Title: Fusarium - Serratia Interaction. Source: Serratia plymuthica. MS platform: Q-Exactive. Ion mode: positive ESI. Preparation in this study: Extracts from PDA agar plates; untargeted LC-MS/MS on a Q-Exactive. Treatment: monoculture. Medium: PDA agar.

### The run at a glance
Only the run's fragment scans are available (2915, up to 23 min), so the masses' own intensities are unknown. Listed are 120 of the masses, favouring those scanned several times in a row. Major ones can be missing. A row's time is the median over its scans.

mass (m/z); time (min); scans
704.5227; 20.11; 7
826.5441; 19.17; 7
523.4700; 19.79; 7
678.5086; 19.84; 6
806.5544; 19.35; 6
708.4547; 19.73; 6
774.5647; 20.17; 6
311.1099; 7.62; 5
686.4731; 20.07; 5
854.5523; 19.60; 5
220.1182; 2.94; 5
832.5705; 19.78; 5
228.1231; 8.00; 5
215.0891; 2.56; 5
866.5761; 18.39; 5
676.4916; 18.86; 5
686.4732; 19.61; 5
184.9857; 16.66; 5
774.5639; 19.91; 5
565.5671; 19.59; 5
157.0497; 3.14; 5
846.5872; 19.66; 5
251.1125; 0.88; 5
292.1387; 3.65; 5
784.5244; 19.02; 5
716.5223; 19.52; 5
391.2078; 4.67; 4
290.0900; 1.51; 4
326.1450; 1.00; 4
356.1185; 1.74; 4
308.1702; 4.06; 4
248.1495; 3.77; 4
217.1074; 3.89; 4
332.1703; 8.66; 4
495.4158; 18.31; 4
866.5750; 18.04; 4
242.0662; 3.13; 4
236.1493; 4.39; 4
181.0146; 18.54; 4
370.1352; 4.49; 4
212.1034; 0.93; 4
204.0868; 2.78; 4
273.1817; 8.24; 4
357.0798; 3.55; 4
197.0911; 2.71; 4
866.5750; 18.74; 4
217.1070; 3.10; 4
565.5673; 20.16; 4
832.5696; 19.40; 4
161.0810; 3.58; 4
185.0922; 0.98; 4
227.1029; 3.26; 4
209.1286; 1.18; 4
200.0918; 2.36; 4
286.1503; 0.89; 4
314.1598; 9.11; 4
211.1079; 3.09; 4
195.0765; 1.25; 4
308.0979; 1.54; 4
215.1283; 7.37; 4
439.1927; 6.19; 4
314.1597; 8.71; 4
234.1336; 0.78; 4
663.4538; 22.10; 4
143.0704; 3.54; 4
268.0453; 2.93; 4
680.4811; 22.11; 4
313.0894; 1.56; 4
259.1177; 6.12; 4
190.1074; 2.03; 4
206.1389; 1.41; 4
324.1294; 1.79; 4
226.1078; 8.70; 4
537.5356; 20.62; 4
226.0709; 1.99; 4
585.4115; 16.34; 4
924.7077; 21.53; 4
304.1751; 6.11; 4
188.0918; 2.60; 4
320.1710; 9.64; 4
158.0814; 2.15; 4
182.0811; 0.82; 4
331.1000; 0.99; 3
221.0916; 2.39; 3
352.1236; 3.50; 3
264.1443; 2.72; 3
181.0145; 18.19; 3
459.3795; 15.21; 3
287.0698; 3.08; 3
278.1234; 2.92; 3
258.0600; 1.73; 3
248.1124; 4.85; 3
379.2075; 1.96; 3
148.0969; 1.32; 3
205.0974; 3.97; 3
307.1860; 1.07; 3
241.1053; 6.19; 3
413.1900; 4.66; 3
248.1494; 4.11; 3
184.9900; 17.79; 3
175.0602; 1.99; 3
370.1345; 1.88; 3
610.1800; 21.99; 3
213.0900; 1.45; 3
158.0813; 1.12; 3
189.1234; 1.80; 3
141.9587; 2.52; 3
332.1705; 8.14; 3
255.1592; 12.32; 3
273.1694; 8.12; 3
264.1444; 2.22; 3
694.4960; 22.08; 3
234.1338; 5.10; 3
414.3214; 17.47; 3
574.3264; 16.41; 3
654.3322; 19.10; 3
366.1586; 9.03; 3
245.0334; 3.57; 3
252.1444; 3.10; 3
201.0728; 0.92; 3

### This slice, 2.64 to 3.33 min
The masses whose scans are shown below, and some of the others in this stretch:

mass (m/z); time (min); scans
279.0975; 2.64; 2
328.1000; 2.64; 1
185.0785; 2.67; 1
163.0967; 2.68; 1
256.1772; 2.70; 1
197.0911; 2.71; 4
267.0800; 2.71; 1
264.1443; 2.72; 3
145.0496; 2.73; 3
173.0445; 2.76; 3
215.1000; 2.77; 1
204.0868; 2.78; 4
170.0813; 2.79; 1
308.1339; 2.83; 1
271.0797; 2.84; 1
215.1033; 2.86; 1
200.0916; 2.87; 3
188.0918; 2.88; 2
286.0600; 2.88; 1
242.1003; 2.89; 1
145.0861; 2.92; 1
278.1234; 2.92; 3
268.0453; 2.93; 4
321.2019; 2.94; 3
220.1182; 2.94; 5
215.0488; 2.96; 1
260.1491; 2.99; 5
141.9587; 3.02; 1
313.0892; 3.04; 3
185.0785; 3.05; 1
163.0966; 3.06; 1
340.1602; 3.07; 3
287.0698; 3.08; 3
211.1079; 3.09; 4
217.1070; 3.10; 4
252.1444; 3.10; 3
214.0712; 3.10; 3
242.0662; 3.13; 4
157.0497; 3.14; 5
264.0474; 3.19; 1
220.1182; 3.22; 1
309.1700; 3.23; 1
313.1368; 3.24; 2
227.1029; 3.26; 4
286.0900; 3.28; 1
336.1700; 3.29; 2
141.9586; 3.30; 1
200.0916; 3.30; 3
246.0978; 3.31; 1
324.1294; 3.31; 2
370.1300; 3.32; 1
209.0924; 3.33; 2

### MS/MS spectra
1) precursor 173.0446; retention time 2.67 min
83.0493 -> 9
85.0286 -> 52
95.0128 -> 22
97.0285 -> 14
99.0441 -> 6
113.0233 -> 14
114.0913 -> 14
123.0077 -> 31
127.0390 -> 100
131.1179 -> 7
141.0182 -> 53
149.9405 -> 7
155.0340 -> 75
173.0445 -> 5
The ion is C7H9O5+. Estimated probability 1.00.
Fragment ions:
  83.0493 C5H7O+ loss of C2H2O4
  85.0286 C4H5O2+ loss of C3H4O3
  95.0128 C5H3O2+ loss of C2H6O3
  97.0285 C5H5O2+ loss of C2H4O3
  99.0441 C5H7O2+ loss of C2H2O3
  113.0233 C5H5O3+ loss of C2H4O2
  127.0390 C6H7O3+ loss of CH2O2
  141.0182 C6H5O4+ loss of CH4O
  155.0340 C7H7O4+ loss of H2O
  173.0445 C7H9O5+ (precursor)

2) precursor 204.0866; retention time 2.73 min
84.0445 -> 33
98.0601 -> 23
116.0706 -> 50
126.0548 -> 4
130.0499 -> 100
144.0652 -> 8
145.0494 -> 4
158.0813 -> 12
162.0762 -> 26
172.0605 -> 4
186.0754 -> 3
Likely formula C8H13NO5 ([M+H]+, ion C8H14NO5+). Estimated probability 0.99. Class: Carboxylic acids and derivatives.
Fragment ions:
  84.0445 C4H6NO+
  98.0601 C5H8NO+
  116.0706 C5H10NO2+ loss of C3H4O3
  130.0499 C5H8NO3+ loss of C3H6O2
  144.0652 C6H10NO3+ loss of C2H4O2
  158.0813 C7H12NO3+ loss of CH2O2
  162.0762 C6H12NO4+ loss of C2H2O
  172.0605 C7H10NO4+ loss of CH4O

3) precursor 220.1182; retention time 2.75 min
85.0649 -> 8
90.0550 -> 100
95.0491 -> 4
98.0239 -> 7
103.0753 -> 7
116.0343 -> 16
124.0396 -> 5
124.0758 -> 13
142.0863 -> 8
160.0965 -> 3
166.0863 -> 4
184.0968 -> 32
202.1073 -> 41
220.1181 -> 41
[M+H]+, C9H17NO5, CC(C)(CO)C(O)C(=O)NCCC(=O)O, pantothenic acid [level 2] Isomers are not excluded. (Organic oxygen compounds > Organooxygen compounds).
Fragment ions:
  85.0649 C5H9O+
  90.0550 C3H8NO2+
  95.0491 C6H7O+
  98.0239 C4H4NO2+
  103.0753 C5H11O2+ (piece *C(O)C(C)(C)CO)
  116.0343 C4H6NO3+ (piece *C(=O)NCCC(=O)O)
  124.0758 C7H10NO+
  142.0863 C7H12NO2+ loss of C2H6O3
  160.0965 C7H14NO3+ (piece *CNC(=O)C(O)C(C)(C)CO)
  166.0863 C9H12NO2+ loss of 3 H2O
  184.0968 C9H14NO3+ loss of 2 H2O
  202.1073 C9H16NO4+ loss of H2O
  220.1181 C9H18NO5+ (precursor)

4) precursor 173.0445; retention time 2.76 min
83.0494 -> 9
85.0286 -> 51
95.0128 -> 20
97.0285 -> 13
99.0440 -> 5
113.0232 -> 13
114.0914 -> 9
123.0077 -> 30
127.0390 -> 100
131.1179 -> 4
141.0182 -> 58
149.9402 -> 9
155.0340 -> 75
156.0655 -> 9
The ion is C7H9O5+. Estimated probability 1.00.
Fragment ions:
  83.0494 C5H7O+ loss of C2H2O4
  85.0286 C4H5O2+ loss of C3H4O3
  95.0128 C5H3O2+ loss of C2H6O3
  97.0285 C5H5O2+ loss of C2H4O3
  99.0440 C5H7O2+ loss of C2H2O3
  113.0232 C5H5O3+ loss of C2H4O2
  127.0390 C6H7O3+ loss of CH2O2
  141.0182 C6H5O4+ loss of CH4O
  155.0340 C7H7O4+ loss of H2O

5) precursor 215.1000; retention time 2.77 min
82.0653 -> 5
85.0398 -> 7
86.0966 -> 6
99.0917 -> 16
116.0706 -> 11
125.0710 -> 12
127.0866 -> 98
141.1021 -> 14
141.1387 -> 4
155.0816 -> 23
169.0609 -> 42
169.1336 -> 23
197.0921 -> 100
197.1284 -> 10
Ion formula probably C9H15N2O4+. Estimated probability 0.84.
Fragment ions:
  82.0653 C5H8N+
  85.0398 C3H5N2O+
  86.0966 C5H12N+
  99.0917 C5H11N2+
  116.0706 C5H10NO2+ loss of C4H5NO2
  125.0710 C6H9N2O+ loss of C3H6O3
  127.0866 C6H11N2O+ loss of C3H4O3
  141.1021 C7H13N2O+ loss of C2H2O3
  155.0816 C7H11N2O2+ loss of C2H4O2
  169.0609 C7H9N2O3+ loss of C2H6O
  197.0921 C9H13N2O3+ loss of H2O

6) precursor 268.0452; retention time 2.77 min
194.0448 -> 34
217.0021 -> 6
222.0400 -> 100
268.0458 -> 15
The ion is C11H10NO7+. Estimated probability 0.95.
Fragment ions:
  194.0448 C9H8NO4+ loss of C2H2O3
  222.0400 C10H8NO5+ loss of CH2O2
  268.0458 C11H10NO7+ (precursor)

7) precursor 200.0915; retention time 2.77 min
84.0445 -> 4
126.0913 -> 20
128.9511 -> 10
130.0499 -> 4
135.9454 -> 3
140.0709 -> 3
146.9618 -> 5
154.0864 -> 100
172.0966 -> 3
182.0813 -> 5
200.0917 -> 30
Ion formula probably C9H14NO4+. Estimated probability 0.86. Class: Carboxylic acids and derivatives.
Fragment ions:
  126.0913 C7H12NO+ loss of C2H2O3
  154.0864 C8H12NO2+ loss of CH2O2
  182.0813 C9H12NO3+ loss of H2O
  200.0917 C9H14NO4+ (precursor)

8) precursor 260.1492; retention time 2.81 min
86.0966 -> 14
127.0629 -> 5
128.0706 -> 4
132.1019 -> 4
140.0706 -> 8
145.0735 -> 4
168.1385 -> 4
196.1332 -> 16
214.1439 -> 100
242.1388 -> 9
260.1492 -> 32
Likely formula C12H21NO5 ([M+H]+, ion C12H22NO5+). Estimated probability 0.99. Class: Carboxylic acids and derivatives.
Fragment ions:
  86.0966 C5H12N+
  128.0706 C6H10NO2+
  140.0706 C7H10NO2+
  196.1332 C11H18NO2+ loss of CH2O2 + H2O
  214.1439 C11H20NO3+ loss of CH2O2
  242.1388 C12H20NO4+ loss of H2O
  260.1492 C12H22NO5+ (precursor)

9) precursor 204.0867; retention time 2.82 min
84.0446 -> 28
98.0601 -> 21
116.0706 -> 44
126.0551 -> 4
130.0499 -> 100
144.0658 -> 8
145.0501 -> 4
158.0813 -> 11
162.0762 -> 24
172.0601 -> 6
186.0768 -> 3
Likely formula C8H13NO5 ([M+H]+, ion C8H14NO5+). Estimated probability 0.99. Class: Carboxylic acids and derivatives.
Fragment ions:
  84.0446 C4H6NO+
  98.0601 C5H8NO+
  116.0706 C5H10NO2+ loss of C3H4O3
  126.0551 C6H8NO2+ loss of C2H6O3
  130.0499 C5H8NO3+ loss of C3H6O2
  144.0658 C6H10NO3+ loss of C2H4O2
  158.0813 C7H12NO3+ loss of CH2O2
  162.0762 C6H12NO4+ loss of C2H2O
  172.0601 C7H10NO4+ loss of CH4O

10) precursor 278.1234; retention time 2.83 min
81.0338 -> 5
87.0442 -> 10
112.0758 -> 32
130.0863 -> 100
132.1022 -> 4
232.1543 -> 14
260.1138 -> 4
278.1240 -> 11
Ion formula probably C11H20NO7+. Estimated probability 0.51.
Fragment ions:
  81.0338 C5H5O+
  87.0442 C4H7O2+
  112.0758 C6H10NO+
  130.0863 C6H12NO2+
  260.1138 C11H18NO6+ loss of H2O
  278.1240 C11H20NO7+ (precursor)

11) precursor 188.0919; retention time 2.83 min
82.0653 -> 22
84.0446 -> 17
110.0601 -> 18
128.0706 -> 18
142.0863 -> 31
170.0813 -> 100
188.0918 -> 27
Likely formula C8H13NO4 ([M+H]+, ion C8H14NO4+). Estimated probability 0.75.
Fragment ions:
  82.0653 C5H8N+
  84.0446 C4H6NO+
  110.0601 C6H8NO+ loss of C2H6O3
  128.0706 C6H10NO2+ loss of C2H4O2
  142.0863 C7H12NO2+ loss of CH2O2
  170.0813 C8H12NO3+ loss of H2O
  188.0918 C8H14NO4+ (precursor)

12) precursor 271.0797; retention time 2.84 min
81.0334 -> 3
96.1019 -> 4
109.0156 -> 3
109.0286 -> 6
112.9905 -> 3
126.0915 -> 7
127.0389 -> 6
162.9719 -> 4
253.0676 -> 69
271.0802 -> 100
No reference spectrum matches. No formula scored well. Low-mass fragments fit 109.0286 C6H5O2+.

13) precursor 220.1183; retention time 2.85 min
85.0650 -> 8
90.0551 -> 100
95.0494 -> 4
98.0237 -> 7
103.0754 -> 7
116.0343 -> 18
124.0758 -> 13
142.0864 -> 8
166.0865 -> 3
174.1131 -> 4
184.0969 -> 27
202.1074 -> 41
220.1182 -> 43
C9H17NO5, seen as [M+H]+. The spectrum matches pantothenic acid, CC(C)(CO)C(O)C(=O)NCCC(=O)O (MSI level 2). (Organooxygen compounds).
Fragment ions:
  85.0650 C5H9O+
  90.0551 C3H8NO2+
  95.0494 C6H7O+
  98.0237 C4H4NO2+
  103.0754 C5H11O2+ (piece *C(O)C(C)(C)CO)
  116.0343 C4H6NO3+ (piece *C(=O)NCCC(=O)O)
  124.0758 C7H10NO+
  142.0864 C7H12NO2+ loss of C2H6O3
  166.0865 C9H12NO2+ loss of 3 H2O
  174.1131 C8H16NO3+ loss of CH2O2
  184.0969 C9H14NO3+ loss of 2 H2O
  202.1074 C9H16NO4+ loss of H2O
  220.1182 C9H18NO5+ (precursor)

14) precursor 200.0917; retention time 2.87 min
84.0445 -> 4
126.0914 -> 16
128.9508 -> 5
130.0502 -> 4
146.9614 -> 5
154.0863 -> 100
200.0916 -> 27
The ion is C9H14NO4+. Estimated probability 1.00. Class: Carboxylic acids and derivatives.
Fragment ions:
  84.0445 C4H6NO+
  126.0914 C7H12NO+ loss of C2H2O3
  154.0863 C8H12NO2+ loss of CH2O2
  200.0916 C9H14NO4+ (precursor)

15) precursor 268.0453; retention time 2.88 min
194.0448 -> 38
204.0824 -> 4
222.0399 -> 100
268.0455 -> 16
The ion is C11H10NO7+. Estimated probability 0.95.
Fragment ions:
  194.0448 C9H8NO4+ loss of C2H2O3
  222.0399 C10H8NO5+ loss of CH2O2
  268.0455 C11H10NO7+ (precursor)

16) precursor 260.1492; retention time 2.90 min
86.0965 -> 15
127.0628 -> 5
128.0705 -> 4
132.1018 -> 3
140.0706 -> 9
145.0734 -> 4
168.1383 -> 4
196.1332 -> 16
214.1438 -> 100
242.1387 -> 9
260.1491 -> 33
Likely formula C12H21NO5 ([M+H]+, ion C12H22NO5+). Estimated probability 0.99. Class: Carboxylic acids and derivatives.
Fragment ions:
  86.0965 C5H12N+
  140.0706 C7H10NO2+
  196.1332 C11H18NO2+ loss of CH2O2 + H2O
  214.1438 C11H20NO3+ loss of CH2O2
  242.1387 C12H20NO4+ loss of H2O
  260.1491 C12H22NO5+ (precursor)

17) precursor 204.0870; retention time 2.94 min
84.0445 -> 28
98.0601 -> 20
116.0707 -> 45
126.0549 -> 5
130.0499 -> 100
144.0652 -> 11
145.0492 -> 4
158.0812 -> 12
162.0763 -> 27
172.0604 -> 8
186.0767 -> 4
Likely formula C8H13NO5 ([M+H]+, ion C8H14NO5+). Estimated probability 0.99. Class: Carboxylic acids and derivatives.
Fragment ions:
  84.0445 C4H6NO+
  98.0601 C5H8NO+
  116.0707 C5H10NO2+ loss of C3H4O3
  126.0549 C6H8NO2+ loss of C2H6O3
  130.0499 C5H8NO3+ loss of C3H6O2
  144.0652 C6H10NO3+ loss of C2H4O2
  145.0492 C6H9O4+ loss of C2H5NO
  158.0812 C7H12NO3+ loss of CH2O2
  162.0763 C6H12NO4+ loss of C2H2O
  172.0604 C7H10NO4+ loss of CH4O

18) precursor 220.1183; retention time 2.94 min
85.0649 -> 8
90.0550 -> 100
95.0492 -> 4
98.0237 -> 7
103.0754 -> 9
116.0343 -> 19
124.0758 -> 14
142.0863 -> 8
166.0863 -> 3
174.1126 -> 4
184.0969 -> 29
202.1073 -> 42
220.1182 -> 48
[M+H]+, C9H17NO5, N(CCC(=O)O)C(=O)C(O)C(C)(C)CO, pantothenic acid [level 2]. Belongs to Organic oxygen compounds > Organooxygen compounds.
Fragment ions:
  85.0649 C5H9O+
  90.0550 C3H8NO2+
  95.0492 C6H7O+
  98.0237 C4H4NO2+
  103.0754 C5H11O2+ (piece *C(O)C(C)(C)CO)
  116.0343 C4H6NO3+ (piece *C(=O)NCCC(=O)O)
  124.0758 C7H10NO+
  142.0863 C7H12NO2+ loss of C2H6O3
  166.0863 C9H12NO2+ loss of 3 H2O
  174.1126 C8H16NO3+ loss of CH2O2
  184.0969 C9H14NO3+ loss of 2 H2O
  202.1073 C9H16NO4+ loss of H2O
  220.1182 C9H18NO5+ (precursor)

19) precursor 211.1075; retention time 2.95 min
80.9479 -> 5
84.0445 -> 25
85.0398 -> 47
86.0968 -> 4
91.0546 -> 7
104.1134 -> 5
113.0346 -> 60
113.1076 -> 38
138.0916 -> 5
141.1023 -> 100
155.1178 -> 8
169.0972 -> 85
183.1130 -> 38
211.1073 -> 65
The ion is C10H15N2O3+. Estimated probability 0.94.
Structure candidates for C10H14N2O3 [M+H]+, most likely first:
  1-acetyl-3-(2-methylpropylidene)piperazine-2,5-dione, CC(=O)N1CC(=O)NC(=CC(C)C)C1=O, p=0.10
  something else, p=0.90
Fragment ions:
  84.0445 C4H6NO+
  85.0398 C3H5N2O+
  86.0968 C5H12N+
  91.0546 C7H7+
  113.0346 C4H5N2O2+ loss of C6H10O
  113.1076 C6H13N2+ loss of C4H2O3
  138.0916 C8H12NO+ loss of C2H3NO2
  141.1023 C7H13N2O+ loss of C3H2O2
  155.1178 C8H15N2O+ loss of C2O2
  169.0972 C8H13N2O2+ loss of C2H2O
  183.1130 C9H15N2O2+ loss of CO
  211.1073 C10H15N2O3+ (precursor)

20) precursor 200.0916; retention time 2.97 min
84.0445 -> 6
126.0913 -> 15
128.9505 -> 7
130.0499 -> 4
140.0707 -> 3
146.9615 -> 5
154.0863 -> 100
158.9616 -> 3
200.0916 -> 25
The ion is C9H14NO4+. Estimated probability 0.99. Class: Carboxylic acids and derivatives.
Fragment ions:
  84.0445 C4H6NO+
  126.0913 C7H12NO+ loss of C2H2O3
  130.0499 C5H8NO3+ loss of C4H6O
  154.0863 C8H12NO2+ loss of CH2O2
  200.0916 C9H14NO4+ (precursor)

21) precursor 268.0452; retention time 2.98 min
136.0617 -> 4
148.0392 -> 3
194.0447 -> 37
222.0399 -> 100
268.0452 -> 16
The ion is C11H10NO7+. Estimated probability 0.95.
Fragment ions:
  194.0447 C9H8NO4+ loss of C2H2O3
  222.0399 C10H8NO5+ loss of CH2O2
  268.0452 C11H10NO7+ (precursor)

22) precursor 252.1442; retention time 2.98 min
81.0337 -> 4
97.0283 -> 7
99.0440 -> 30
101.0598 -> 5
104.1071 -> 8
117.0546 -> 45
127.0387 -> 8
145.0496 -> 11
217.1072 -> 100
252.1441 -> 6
The ion is C10H22NO6+. Estimated probability 0.99.
Fragment ions:
  81.0337 C5H5O+
  97.0283 C5H5O2+
  99.0440 C5H7O2+
  101.0598 C5H9O2+
  117.0546 C5H9O3+
  127.0387 C6H7O3+
  217.1072 C10H17O5+ loss of H2O + NH3
  252.1441 C10H22NO6+ (precursor)

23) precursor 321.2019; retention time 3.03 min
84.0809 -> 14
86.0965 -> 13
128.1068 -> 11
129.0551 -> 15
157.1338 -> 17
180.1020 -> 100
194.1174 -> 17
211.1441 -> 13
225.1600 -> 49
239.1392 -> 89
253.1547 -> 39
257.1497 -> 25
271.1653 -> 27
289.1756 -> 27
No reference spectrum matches. Tentative formulas, best first: C14H29N2O6+, score 0.21. Precursor loses CH4O to 289.1756. Low-mass fragments fit 157.1338 C8H17N2O+, 129.0551 C6H9O3+, 86.0965 C5H12N+, 84.0809 C5H10N+.

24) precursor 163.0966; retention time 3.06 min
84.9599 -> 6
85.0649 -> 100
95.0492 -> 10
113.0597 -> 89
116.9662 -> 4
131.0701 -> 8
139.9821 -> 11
Likely formula C7H14O4 ([M+H]+, ion C7H15O4+). Estimated probability 0.99.
Fragment ions:
  85.0649 C5H9O+ loss of C2H6O3
  95.0492 C6H7O+
  113.0597 C6H9O2+
  131.0701 C6H11O3+ loss of CH4O

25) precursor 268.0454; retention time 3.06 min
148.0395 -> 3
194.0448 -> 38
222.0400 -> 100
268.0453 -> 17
The ion is C11H10NO7+. Estimated probability 0.95.
Fragment ions:
  194.0448 C9H8NO4+ loss of C2H2O3
  222.0400 C10H8NO5+ loss of CH2O2
  268.0453 C11H10NO7+ (precursor)

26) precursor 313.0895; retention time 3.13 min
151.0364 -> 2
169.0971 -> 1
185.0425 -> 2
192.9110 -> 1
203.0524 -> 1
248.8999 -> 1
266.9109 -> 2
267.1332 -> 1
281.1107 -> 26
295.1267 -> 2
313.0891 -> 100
Likely formula C12H18O8 ([M+Na]+, ion C12H18NaO8+).

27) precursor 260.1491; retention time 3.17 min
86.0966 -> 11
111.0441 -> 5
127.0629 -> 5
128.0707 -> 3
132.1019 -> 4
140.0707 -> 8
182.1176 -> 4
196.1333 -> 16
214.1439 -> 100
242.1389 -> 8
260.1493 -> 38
Level 3: related to the [M+H]+ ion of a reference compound, CC(C)CC(NCCCCCC(=O)O)C(=O)O, with +O -H2 (+13.9793 Da). Ion C12H22NO5+, neutral C12H21NO5. Likely change: CH2 oxidized to a carbonyl. The formula is firmer than the structure.
Fragment ions:
  86.0966 C5H12N+
  111.0441 C6H7O2+
  128.0707 C6H10NO2+
  132.1019 C6H14NO2+
  140.0707 C7H10NO2+
  196.1333 C11H18NO2+ loss of CH2O2 + H2O
  214.1439 C11H20NO3+ loss of CH2O2
  260.1493 C12H22NO5+ (precursor)

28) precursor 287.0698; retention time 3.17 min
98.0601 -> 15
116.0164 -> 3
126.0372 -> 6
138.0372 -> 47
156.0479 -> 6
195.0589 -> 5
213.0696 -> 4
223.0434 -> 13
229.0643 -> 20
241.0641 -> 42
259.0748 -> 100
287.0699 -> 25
Likely formula C11H14N2O5S ([M+H]+, ion C11H15N2O5S+). Estimated probability 0.75.
Fragment ions:
  98.0601 C5H8NO+
  126.0372 C6H8NS+
  138.0372 C7H8NS+
  156.0479 C7H10NOS+
  195.0589 C9H11N2OS+ loss of C2H4O4
  229.0643 C9H13N2O3S+ loss of C2H2O2
  241.0641 C10H13N2O3S+ loss of CH2O2
  259.0748 C10H15N2O4S+ loss of CO
  287.0699 C11H15N2O5S+ (precursor)

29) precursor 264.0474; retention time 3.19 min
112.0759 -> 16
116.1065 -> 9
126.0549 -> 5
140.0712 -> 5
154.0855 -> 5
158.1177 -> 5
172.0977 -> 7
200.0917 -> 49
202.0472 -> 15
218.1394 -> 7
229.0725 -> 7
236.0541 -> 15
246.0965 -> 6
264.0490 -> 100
The ion is C10H11NNaO6+. Another ion of the same compound would help confirm this.

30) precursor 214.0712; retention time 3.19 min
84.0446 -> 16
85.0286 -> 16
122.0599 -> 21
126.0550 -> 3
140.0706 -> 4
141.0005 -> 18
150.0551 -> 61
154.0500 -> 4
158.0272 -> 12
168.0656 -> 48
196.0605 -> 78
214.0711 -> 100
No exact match. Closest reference: a known compound, O=C(O)CCC(Nc1ccc(O)cc1)C(=O)O ([M+H]+ 240.0866), shifted by -26.0157 (-C2H2). Formula C9H11NO5, [M+H]+. Likely change: C2H2 fewer. The formula is firmer than the structure.
Fragment ions:
  84.0446 C4H6NO+
  85.0286 C4H5O2+
  122.0599 C7H8NO+ loss of C2H4O4
  150.0551 C8H8NO2+ loss of CH2O2 + H2O
  168.0656 C8H10NO3+ loss of CH2O2
  196.0605 C9H10NO4+ loss of H2O
  214.0711 C9H12NO5+ (precursor)

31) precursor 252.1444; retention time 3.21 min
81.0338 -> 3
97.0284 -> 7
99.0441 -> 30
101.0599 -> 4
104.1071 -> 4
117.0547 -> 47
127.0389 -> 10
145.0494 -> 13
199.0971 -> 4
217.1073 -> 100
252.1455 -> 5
The ion is C10H22NO6+. Estimated probability 0.99.
Fragment ions:
  97.0284 C5H5O2+
  99.0441 C5H7O2+
  117.0547 C5H9O3+
  127.0389 C6H7O3+
  217.1073 C10H17O5+ loss of H2O + NH3
  252.1455 C10H22NO6+ (precursor)

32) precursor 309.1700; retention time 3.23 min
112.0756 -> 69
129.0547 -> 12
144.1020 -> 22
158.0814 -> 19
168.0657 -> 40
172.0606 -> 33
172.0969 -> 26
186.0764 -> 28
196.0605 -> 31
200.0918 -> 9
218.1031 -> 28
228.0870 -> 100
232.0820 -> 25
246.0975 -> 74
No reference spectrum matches. No formula scored well. Low-mass fragments fit 158.0814 C7H12NO3+, 144.1020 C7H14NO2+, 129.0547 C6H9O3+.

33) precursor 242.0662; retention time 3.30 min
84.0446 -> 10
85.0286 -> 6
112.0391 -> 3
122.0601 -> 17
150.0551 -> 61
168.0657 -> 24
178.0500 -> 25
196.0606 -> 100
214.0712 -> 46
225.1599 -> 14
The ion is C10H12NO6+. Estimated probability 1.00. Class: Carboxylic acids and derivatives.
Structure candidates, most likely first:
  O=C(O)CCC(C(=O)O)N1C(=O)CCC1C(=O)O as [M+H-H2O]+ (in silico), p=0.16
  2-(4-carboxy-2-oxopyrrolidin-1-yl)pentanedioic acid, O=C(O)CCC(C(=O)O)N1CC(C(=O)O)CC1=O as [M+H-H2O]+, p=0.05
  2-(3-methyl-2,5-dioxopyrrol-1-yl)pentanedioic acid, CC1=CC(=O)N(C(CCC(=O)O)C(=O)O)C1=O as [M+H]+, p=0.04
  something else, p=0.75
Fragment ions:
  84.0446 C4H6NO+
  85.0286 C4H5O2+
  122.0601 C7H8NO+
  150.0551 C8H8NO2+ loss of C2H4O4
  168.0657 C8H10NO3+ loss of C2H2O3
  178.0500 C9H8NO3+ loss of CH2O2 + H2O
  196.0606 C9H10NO4+ loss of CH2O2
  214.0712 C9H12NO5+ loss of CO

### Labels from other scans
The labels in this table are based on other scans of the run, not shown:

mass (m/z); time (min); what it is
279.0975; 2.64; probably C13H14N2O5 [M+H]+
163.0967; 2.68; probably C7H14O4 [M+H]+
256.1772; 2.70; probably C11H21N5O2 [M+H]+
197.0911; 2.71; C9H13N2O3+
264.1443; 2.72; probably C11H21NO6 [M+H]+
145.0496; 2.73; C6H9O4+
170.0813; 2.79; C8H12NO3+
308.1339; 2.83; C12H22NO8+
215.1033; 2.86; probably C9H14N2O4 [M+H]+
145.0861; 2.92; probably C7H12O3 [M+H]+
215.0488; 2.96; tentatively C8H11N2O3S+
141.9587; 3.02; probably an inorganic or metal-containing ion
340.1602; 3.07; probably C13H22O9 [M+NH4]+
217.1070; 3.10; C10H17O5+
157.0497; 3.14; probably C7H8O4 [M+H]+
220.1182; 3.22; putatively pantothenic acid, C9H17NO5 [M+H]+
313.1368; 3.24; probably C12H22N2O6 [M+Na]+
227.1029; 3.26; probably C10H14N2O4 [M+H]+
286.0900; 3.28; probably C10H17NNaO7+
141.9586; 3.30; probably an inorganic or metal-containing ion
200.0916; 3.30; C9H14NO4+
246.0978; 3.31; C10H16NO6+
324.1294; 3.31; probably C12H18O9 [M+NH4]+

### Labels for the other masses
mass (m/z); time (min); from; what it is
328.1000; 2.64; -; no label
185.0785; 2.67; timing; probably [M+Na]+ of the molecule that gives 163.0967 (C7H14O4)
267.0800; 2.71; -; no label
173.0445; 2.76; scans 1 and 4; C7H9O5+
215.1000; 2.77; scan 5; tentatively C9H15N2O4+
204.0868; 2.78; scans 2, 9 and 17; probably C8H13NO5 [M+H]+
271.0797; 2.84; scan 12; no label
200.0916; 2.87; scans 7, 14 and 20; tentatively C9H14NO4+
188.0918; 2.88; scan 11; probably C8H13NO4 [M+H]+
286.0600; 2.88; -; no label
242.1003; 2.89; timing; probably [M+Na]+ of the molecule that gives 220.1182 (putatively pantothenic acid)
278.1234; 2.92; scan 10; tentatively C11H20NO7+
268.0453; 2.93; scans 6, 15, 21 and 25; C11H10NO7+
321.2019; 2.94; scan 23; no label
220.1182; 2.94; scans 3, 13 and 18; putatively pantothenic acid, C9H17NO5 [M+H]+
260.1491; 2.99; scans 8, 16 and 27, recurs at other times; probably C12H21NO5 [M+H]+ (perhaps background, or a peak's tail)
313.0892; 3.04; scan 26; probably C12H18O8 [M+Na]+
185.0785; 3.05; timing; probably [M+Na]+ of the molecule that gives 163.0966 (C7H14O4)
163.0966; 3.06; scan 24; probably C7H14O4 [M+H]+
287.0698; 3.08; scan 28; probably C11H14N2O5S [M+H]+
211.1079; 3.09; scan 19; C10H15N2O3+
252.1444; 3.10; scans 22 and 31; C10H22NO6+
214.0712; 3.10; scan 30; probably C9H11NO5 [M+H]+
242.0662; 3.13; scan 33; C10H12NO6+
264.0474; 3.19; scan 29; probably C10H11NNaO6+
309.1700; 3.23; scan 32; no label
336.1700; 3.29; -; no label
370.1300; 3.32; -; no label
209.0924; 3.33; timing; probably [M+H-H2O]+ of the molecule that gives 227.1029 (C10H14N2O4)

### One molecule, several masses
- At 2.68 min, 2 masses probably come from one molecule, C7H14O4: 163.0967 [M+H]+ and 185.0785 [M+Na]+.
- At 2.94 min, 2 masses probably come from one molecule, putatively pantothenic acid (C9H17NO5): 220.1182 [M+H]+ and 242.1003 [M+Na]+.
- At 3.06 min, 2 masses probably come from one molecule, C7H14O4: 163.0966 [M+H]+ and 185.0785 [M+Na]+.
- At 3.26 min, 2 masses probably come from one molecule, C10H14N2O4: 227.1029 [M+H]+ and 209.0924 [M+H-H2O]+.